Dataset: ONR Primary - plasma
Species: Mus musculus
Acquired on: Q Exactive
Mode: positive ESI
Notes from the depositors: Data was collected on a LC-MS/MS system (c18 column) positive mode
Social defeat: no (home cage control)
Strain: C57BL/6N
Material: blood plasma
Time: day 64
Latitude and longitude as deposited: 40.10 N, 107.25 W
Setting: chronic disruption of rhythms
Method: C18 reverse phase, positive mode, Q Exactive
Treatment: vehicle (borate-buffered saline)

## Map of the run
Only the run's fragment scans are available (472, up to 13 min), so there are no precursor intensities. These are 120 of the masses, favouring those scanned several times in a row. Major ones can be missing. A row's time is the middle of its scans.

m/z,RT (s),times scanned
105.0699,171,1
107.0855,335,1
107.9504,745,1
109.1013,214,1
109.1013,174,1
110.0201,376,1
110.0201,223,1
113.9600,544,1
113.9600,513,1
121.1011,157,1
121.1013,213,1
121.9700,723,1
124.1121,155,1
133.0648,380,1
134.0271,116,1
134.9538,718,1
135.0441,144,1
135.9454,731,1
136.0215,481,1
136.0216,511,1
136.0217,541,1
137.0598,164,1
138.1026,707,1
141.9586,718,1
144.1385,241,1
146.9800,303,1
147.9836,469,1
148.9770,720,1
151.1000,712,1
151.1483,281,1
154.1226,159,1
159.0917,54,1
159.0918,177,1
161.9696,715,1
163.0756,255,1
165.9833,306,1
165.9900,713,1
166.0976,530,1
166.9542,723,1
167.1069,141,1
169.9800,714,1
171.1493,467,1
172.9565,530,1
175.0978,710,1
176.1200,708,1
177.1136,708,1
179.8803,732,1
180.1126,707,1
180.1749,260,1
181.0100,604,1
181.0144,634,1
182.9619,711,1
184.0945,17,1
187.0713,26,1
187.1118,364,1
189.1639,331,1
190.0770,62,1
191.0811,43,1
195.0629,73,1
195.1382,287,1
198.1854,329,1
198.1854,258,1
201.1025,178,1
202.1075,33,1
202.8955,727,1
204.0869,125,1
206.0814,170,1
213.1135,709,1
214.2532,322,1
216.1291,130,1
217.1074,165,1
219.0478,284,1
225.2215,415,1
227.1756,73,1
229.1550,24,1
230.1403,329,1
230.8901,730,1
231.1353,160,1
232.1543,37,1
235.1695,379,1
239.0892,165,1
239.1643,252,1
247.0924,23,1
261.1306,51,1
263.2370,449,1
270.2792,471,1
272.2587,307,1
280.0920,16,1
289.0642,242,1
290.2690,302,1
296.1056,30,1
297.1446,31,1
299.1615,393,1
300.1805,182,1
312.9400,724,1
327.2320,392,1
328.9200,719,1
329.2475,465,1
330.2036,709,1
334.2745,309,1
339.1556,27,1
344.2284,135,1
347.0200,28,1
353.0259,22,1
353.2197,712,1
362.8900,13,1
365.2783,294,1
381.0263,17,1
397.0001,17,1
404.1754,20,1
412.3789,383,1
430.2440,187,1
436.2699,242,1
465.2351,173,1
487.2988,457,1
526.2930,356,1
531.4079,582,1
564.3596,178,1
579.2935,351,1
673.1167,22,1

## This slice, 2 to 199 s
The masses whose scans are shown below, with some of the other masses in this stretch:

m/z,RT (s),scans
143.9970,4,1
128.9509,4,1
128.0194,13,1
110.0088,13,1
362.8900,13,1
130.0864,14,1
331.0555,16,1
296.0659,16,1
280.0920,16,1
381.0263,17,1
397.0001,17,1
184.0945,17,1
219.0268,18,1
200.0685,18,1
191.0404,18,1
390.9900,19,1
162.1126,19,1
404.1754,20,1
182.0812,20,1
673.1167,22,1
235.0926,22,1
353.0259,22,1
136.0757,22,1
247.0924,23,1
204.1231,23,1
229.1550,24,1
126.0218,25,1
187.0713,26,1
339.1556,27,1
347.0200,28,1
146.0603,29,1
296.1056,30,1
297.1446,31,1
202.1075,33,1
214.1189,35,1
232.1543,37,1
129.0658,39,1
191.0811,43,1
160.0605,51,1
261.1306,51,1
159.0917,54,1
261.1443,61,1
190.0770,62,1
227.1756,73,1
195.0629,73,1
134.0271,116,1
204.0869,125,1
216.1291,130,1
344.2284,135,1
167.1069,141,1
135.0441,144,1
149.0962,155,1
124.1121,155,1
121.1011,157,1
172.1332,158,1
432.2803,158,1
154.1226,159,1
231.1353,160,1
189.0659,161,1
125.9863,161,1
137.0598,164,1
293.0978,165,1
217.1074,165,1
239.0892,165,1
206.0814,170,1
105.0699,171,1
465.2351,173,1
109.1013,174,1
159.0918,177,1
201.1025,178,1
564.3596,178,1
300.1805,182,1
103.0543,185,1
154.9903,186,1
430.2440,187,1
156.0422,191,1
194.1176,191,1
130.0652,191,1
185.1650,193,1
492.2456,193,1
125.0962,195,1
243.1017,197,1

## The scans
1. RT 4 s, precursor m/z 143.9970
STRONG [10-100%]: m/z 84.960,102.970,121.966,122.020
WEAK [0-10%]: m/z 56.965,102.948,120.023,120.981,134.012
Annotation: Reads as inorganic or metal-containing ion.

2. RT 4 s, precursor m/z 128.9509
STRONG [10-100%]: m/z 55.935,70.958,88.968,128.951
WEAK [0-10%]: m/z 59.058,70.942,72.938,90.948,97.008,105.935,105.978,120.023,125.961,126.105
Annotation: Reads as inorganic or metal-containing ion.

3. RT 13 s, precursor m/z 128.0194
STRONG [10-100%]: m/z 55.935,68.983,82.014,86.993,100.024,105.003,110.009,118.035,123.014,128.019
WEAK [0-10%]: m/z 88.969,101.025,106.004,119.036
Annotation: Probably not a sample metabolite as such: magnesium adduct ion, MgC3H6NO3+.

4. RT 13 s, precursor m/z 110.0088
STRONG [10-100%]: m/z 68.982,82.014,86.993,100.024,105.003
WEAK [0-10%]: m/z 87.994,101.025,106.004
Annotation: Probably not a sample metabolite as such: magnesium adduct ion, MgC3H4NO2+.

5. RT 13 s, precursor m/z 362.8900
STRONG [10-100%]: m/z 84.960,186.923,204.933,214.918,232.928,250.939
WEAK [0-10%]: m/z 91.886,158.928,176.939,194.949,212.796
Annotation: Reads as inorganic or metal-containing ion.

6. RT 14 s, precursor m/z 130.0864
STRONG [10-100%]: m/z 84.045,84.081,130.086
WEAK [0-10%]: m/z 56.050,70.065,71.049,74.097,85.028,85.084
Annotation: Mass differences fit CH2O2 to 84.081, C2H6O to 84.045. Tentatively Pipecolic acid, O=C(O)C1CCCCN1 (C6H11NO2, [M+H]+). Class: Carboxylic acids and derivatives.
Possible structures for C6H11NO2 [M+H]+ (probability): Pipecolic acid, O=C(O)C1CCCCN1 0.70; not listed 0.30

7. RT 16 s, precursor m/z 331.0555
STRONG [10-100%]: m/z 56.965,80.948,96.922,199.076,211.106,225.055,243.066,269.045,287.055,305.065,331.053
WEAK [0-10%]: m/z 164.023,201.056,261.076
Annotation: Probably not a sample metabolite as such: calcium adduct ion, CaC9H18NO8Na+.

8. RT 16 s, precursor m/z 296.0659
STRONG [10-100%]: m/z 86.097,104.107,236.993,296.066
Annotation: Mass differences fit C3H9N to 236.993. [M+K]+ of C8H20NO6P, probably Glycero-3-phosphocholine, C[N+](C)(C)CCOP(=O)([O-])OCC(O)CO.
Possible structures for C8H20NO6P [M+K]+ (probability): Glycero-3-phosphocholine, C[N+](C)(C)CCOP(=O)([O-])OCC(O)CO 0.78; not listed 0.22

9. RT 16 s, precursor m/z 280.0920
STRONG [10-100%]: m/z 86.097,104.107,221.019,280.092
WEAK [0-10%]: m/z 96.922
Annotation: Elutes with scan 8, and the two masses fit one molecule, C8H20NO6P, as [M+K]+ there and [M+Na]+ here. Glycero-3-phosphocholine, C[N+](C)(C)CCOP(=O)([O-])OCC(O)CO; C8H20NO6P, [M+Na]+. No standard was run. Class: Glycerophospholipids.
Possible structures for C8H20NO6P [M+Na]+ (probability): Glycero-3-phosphocholine, C[N+](C)(C)CCOP(=O)([O-])OCC(O)CO 0.98; not listed 0.02

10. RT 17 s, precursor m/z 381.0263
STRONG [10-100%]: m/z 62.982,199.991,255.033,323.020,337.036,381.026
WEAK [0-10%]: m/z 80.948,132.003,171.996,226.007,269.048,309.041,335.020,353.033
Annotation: Mass differences fit CO2 to 337.036. Fragments: 337.036 C13H10ClF4N2O2+, 335.020 C13H8ClF4N2O2+, 323.020 C12H8ClF4N2O2+, 309.041 C12H10ClF4N2O+, 255.033 C11H9ClFN2O2+, 226.007 C10H6ClFNO2+. Tentative composition C14H10ClF4N2O4+.
Possible structures for C14H9ClF4N2O4 [M+H]+ (probability): flufenpyr, Cc1c(C(F)(F)F)cnn(-c2cc(OCC(=O)O)c(Cl)cc2F)c1=O 0.23; not listed 0.77

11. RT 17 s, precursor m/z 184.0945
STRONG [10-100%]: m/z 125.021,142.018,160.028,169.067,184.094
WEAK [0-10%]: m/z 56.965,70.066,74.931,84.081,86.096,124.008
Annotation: Mass differences fit C3H9N to 125.021. Tentatively Carnitine, C[N+](C)(C)CC(O)CC(=O)O (C7H15NO3, [M+Na]+). This scan alone may not settle the call.
Possible structures for C7H16NO3 [M+Na]+ (probability): Carnitine, C[N+](C)(C)CC(O)CC(=O)O 0.59; not listed 0.41

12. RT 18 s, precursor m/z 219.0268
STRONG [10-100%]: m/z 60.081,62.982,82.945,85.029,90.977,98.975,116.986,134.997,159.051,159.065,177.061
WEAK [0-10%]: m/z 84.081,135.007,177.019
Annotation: By mass alone: 85.029 C4H5O2+. No formula scored well. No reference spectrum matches.

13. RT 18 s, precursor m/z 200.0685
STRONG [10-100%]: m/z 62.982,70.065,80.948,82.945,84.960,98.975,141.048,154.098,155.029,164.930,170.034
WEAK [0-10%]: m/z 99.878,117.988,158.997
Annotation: Comes out with scan 11, and together they fit one molecule, C7H15NO3, as [M+Na]+ there and [M+K]+ here. The ion is then C7H15KNO3+.

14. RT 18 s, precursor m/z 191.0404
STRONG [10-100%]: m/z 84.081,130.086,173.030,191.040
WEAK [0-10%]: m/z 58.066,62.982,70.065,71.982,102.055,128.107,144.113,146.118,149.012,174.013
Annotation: Mass differences fit H2O to 173.030. No formula scored well. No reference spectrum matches.

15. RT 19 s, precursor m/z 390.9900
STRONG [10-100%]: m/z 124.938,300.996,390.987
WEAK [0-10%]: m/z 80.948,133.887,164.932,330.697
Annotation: Reads as inorganic or metal-containing ion.

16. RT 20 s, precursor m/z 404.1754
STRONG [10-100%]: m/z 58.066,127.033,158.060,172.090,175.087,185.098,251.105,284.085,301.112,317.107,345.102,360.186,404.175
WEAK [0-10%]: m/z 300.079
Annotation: Mass differences fit CO2 to 360.186, C3H9N to 345.102. By mass alone: 58.066 C3H8N+. No formula scored well. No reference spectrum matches.

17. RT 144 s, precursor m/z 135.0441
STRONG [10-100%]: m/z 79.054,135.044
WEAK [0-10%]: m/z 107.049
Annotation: Peaks explained: 107.049 C7H7O+, 79.054 C6H7+. Composition C8H7O2+; not identified further.
Possible structures (probability): Mandelic acid, O=C(O)C(O)c1ccccc1 as [M+H-H2O]+ 0.23; 6-Methylsalicylic acid, Cc1cccc(O)c1C(=O)O as [M+H-H2O]+ 0.04; Phthalaldehyde, O=Cc1ccccc1C=O as [M+H]+ 0.04; 4-Methylsalicylic acid, Cc1ccc(C(=O)O)c(O)c1 as [M+H-H2O]+ 0.04; Phthalide, O=C1OCc2ccccc21 as [M+H]+ 0.03; not listed 0.62

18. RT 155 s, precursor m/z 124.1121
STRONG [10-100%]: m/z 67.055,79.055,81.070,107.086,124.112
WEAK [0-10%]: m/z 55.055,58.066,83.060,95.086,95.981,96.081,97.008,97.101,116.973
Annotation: Composition C8H14N+; not identified further.

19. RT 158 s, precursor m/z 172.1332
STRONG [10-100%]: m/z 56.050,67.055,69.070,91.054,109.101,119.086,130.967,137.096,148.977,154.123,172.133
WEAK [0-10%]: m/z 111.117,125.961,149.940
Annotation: Ion C9H18NO2+, likely [M+H]+ of C9H17NO2; structure open.

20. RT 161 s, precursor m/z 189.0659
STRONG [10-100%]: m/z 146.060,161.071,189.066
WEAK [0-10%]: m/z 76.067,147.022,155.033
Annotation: Ion C10H9N2O2+, likely [M+H]+ of C10H8N2O2; structure open.
Possible structures for C10H8N2O2 [M+H]+ (probability): 2,5-dihydro-[1,2]oxazolo[5,4-c]quinolin-1-ol, OC1=C2C(=CNc3ccccc32)ON1 0.11; not listed 0.89

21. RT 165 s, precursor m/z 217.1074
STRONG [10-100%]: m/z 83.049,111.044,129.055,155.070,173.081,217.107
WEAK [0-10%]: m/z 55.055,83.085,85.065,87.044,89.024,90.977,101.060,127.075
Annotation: Ion C10H17O5+, likely [M+H]+ of C10H16O5; structure open.

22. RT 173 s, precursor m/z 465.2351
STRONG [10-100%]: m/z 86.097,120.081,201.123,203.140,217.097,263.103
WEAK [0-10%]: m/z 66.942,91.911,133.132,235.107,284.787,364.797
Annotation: Ion C22H33N4O7+, likely [M+H]+ of C22H32N4O7; structure open. Class: Polypeptides.
Possible structures for C22H32N4O7 [M+H]+ (probability): CC(C)CC(NC(=O)C(CC(=O)O)NC(=O)C(N)Cc1ccccc1)C(=O)NC(C)C(=O)O (in silico) 0.16; CCC(C)C(NC(=O)C(CC(=O)O)NC(=O)C(N)Cc1ccccc1)C(=O)NC(C)C(=O)O (in silico) 0.04; not listed 0.80

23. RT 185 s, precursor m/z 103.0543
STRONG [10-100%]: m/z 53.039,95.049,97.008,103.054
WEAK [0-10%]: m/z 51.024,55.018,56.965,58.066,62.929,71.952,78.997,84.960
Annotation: Tentative composition C8H7+. Possibly formed in the source.

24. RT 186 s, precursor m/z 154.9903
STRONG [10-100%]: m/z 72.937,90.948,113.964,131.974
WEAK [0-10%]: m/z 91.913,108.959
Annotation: Reads as inorganic or metal-containing ion.

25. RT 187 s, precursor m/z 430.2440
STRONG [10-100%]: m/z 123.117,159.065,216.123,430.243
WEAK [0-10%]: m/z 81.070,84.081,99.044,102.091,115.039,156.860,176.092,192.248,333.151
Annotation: Assigned ions: 216.123 C10H18NO4+, 159.065 C7H11O4+, 123.117 C9H15+, 115.039 C5H7O3+, 102.091 C5H12NO+, 81.070 C6H9+. [M+H]+ of C21H35NO8, probably COC(=O)CCC(=O)OCCN1C(C)(C)CC(OC(=O)CCC(=O)OC)CC1(C)C. Class: Carboxylic acids and derivatives.
Possible structures for C21H35NO8 [M+H]+ (probability): COC(=O)CCC(=O)OCCN1C(C)(C)CC(OC(=O)CCC(=O)OC)CC1(C)C 0.77; not listed 0.23

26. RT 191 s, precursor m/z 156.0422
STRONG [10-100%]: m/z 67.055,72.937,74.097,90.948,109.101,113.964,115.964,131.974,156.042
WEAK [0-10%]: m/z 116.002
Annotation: No formula scored well. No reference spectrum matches.

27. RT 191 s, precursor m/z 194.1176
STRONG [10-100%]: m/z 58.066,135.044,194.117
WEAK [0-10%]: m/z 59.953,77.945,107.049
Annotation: Mass differences fit C3H9N to 135.044. Assigned product ions: 135.044 C8H7O2+, 58.066 C3H8N+. Tentatively (4-carboxyphenyl)methyl-trimethylazanium, C[N+](C)(C)Cc1ccc(C(=O)O)cc1 (C11H16NO2, [M]+).
Possible structures for C11H16NO2 [M]+ (probability): (4-carboxyphenyl)methyl-trimethylazanium, C[N+](C)(C)Cc1ccc(C(=O)O)cc1 0.58; (3-carboxyphenyl)methyl-trimethylazanium, C[N+](C)(C)Cc1cccc(C(=O)O)c1 0.06; not listed 0.36

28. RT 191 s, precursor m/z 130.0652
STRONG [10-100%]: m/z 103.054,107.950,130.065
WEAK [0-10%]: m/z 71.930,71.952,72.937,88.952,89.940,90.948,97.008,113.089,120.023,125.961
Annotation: Mass differences fit HCN to 103.054. Tentative composition C9H8N+. Possibly formed in the source.

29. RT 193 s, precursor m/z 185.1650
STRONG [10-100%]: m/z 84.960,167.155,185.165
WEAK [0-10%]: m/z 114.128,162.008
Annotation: Mass differences fit H2O to 167.155. Assigned product ions: 167.155 C10H19N2+, 114.128 C7H16N+. Tentative composition C10H21N2O+.

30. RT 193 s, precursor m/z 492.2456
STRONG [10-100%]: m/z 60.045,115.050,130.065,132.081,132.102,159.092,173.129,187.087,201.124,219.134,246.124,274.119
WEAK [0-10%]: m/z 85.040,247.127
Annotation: Assigned product ions: 246.124 C13H16N3O2+, 187.087 C11H11N2O+, 115.050 C4H7N2O2+. Ion C23H34N5O7+, likely [M+H]+ of C23H33N5O7; structure open. Class: Polypeptides.
Possible structures for C23H33N5O7 [M+H]+ (probability): CC(C)CC(NC(=O)C(CO)NC(=O)C(Cc1c[nH]c2ccccc12)NC(=O)C(N)CO)C(=O)O (in silico) 0.11; CCC(C)C(NC(=O)C(CO)NC(=O)C(Cc1c[nH]c2ccccc12)NC(=O)C(N)CO)C(=O)O (in silico) 0.04; not listed 0.85

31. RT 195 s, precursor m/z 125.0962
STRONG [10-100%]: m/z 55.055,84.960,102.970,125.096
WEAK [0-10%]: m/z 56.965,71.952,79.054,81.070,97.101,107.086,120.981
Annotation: Assigned ions: 97.101 C7H13+, 81.070 C6H9+, 55.055 C4H7+. Ion C8H13O+, likely [M+H]+ of C8H12O; structure open. Much of the strong signal is not assigned to this ion.

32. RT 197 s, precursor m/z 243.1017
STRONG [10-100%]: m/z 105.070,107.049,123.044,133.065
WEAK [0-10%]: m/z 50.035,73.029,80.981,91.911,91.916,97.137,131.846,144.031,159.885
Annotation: Composition C15H15O3+; not identified further. Class: Isoflavonoids.

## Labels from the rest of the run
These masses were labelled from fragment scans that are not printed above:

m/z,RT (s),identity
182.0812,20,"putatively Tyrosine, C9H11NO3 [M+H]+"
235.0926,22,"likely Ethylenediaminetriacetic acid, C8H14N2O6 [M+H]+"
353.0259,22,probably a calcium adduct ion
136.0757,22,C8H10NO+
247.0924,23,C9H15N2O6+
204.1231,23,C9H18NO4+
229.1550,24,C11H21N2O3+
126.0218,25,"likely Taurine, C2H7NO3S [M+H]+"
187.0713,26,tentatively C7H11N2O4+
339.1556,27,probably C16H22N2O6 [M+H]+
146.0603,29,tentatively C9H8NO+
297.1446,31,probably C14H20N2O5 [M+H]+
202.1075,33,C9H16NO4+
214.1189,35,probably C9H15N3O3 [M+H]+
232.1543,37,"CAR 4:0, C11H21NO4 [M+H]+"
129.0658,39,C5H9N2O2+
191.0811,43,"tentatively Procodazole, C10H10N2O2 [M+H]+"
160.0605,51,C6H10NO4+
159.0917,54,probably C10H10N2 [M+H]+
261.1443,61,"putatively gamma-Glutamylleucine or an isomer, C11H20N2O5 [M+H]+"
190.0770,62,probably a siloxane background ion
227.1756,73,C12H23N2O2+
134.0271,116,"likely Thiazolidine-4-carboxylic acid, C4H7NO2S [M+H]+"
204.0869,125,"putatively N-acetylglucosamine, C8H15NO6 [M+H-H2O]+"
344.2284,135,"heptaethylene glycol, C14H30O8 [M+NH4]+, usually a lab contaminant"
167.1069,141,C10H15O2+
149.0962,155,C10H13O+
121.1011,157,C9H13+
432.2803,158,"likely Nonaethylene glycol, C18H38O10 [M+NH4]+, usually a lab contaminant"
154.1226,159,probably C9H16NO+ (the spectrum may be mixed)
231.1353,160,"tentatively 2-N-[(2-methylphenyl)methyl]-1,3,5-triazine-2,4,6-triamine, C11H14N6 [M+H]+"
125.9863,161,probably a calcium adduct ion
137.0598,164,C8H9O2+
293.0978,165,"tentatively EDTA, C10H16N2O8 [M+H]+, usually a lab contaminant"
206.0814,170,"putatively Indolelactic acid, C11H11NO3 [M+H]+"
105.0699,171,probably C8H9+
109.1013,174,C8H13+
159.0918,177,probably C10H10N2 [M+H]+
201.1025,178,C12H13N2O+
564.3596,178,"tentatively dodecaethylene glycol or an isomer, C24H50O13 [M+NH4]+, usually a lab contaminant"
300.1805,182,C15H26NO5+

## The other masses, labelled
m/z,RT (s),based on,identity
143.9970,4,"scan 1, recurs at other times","probably an inorganic or metal-containing ion (perhaps background, or a peak's tail)"
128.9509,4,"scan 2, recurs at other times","probably an inorganic or metal-containing ion (perhaps background, or a peak's tail)"
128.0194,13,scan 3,probably a magnesium adduct ion
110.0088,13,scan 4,probably a magnesium adduct ion
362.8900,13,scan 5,probably an inorganic or metal-containing ion
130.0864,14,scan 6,"tentatively Pipecolic acid, C6H11NO2 [M+H]+"
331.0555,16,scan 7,probably a calcium adduct ion
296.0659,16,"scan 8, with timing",probably [M+K]+ of the molecule that gives 280.0920 (Glycero-3-phosphocholine)
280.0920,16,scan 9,"Glycero-3-phosphocholine, C8H20NO6P [M+Na]+"
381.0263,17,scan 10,tentatively C14H10ClF4N2O4+
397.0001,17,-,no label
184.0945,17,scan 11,"tentatively Carnitine, C7H15NO3 [M+Na]+"
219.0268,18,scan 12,no label
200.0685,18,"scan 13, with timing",probably [M+K]+ of the molecule that gives 184.0945 (tentatively Carnitine)
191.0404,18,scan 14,no label
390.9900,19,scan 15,probably an inorganic or metal-containing ion
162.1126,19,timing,probably [M+H]+ of the molecule that gives 184.0945 (tentatively Carnitine)
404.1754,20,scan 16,no label
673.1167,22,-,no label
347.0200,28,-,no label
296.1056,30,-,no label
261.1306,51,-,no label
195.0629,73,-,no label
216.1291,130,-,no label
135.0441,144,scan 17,C8H7O2+
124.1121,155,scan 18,C8H14N+
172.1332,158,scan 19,probably C9H17NO2 [M+H]+
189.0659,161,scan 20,probably C10H8N2O2 [M+H]+
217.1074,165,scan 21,probably C10H16O5 [M+H]+
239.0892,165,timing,probably [M+Na]+ of the molecule that gives 217.1074 (C10H16O5)
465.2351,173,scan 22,probably C22H32N4O7 [M+H]+
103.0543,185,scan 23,tentatively C8H7+
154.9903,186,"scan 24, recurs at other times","probably an inorganic or metal-containing ion (perhaps background, or a peak's tail)"
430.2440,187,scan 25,"likely COC(=O)CCC(=O)OCCN1C(C)(C)CC(OC(=O)CCC(=O)OC)CC1(C)C, C21H35NO8 [M+H]+, usually a lab contaminant"
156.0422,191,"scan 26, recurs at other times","no label (perhaps background, or a peak's tail)"
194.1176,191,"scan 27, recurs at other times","tentatively (4-carboxyphenyl)methyl-trimethylazanium, C11H16NO2 [M]+, usually a lab contaminant (perhaps background, or a peak's tail)"
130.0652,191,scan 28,tentatively C9H8N+
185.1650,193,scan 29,tentatively C10H21N2O+
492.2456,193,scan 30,probably C23H33N5O7 [M+H]+
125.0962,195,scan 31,probably C8H12O [M+H]+ (the spectrum may be mixed)
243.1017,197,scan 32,C15H15O3+

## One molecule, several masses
- At 16 s, 2 masses probably come from one molecule, Glycero-3-phosphocholine (C8H20NO6P): 280.0920 [M+Na]+ and 296.0659 [M+K]+.
- At 17 s, 3 masses probably come from one molecule, tentatively Carnitine (C7H15NO3): 184.0945 [M+Na]+, 162.1126 [M+H]+ and 200.0685 [M+K]+.
- At 165 s, 2 masses probably come from one molecule, C10H16O5: 217.1074 [M+H]+ and 239.0892 [M+Na]+.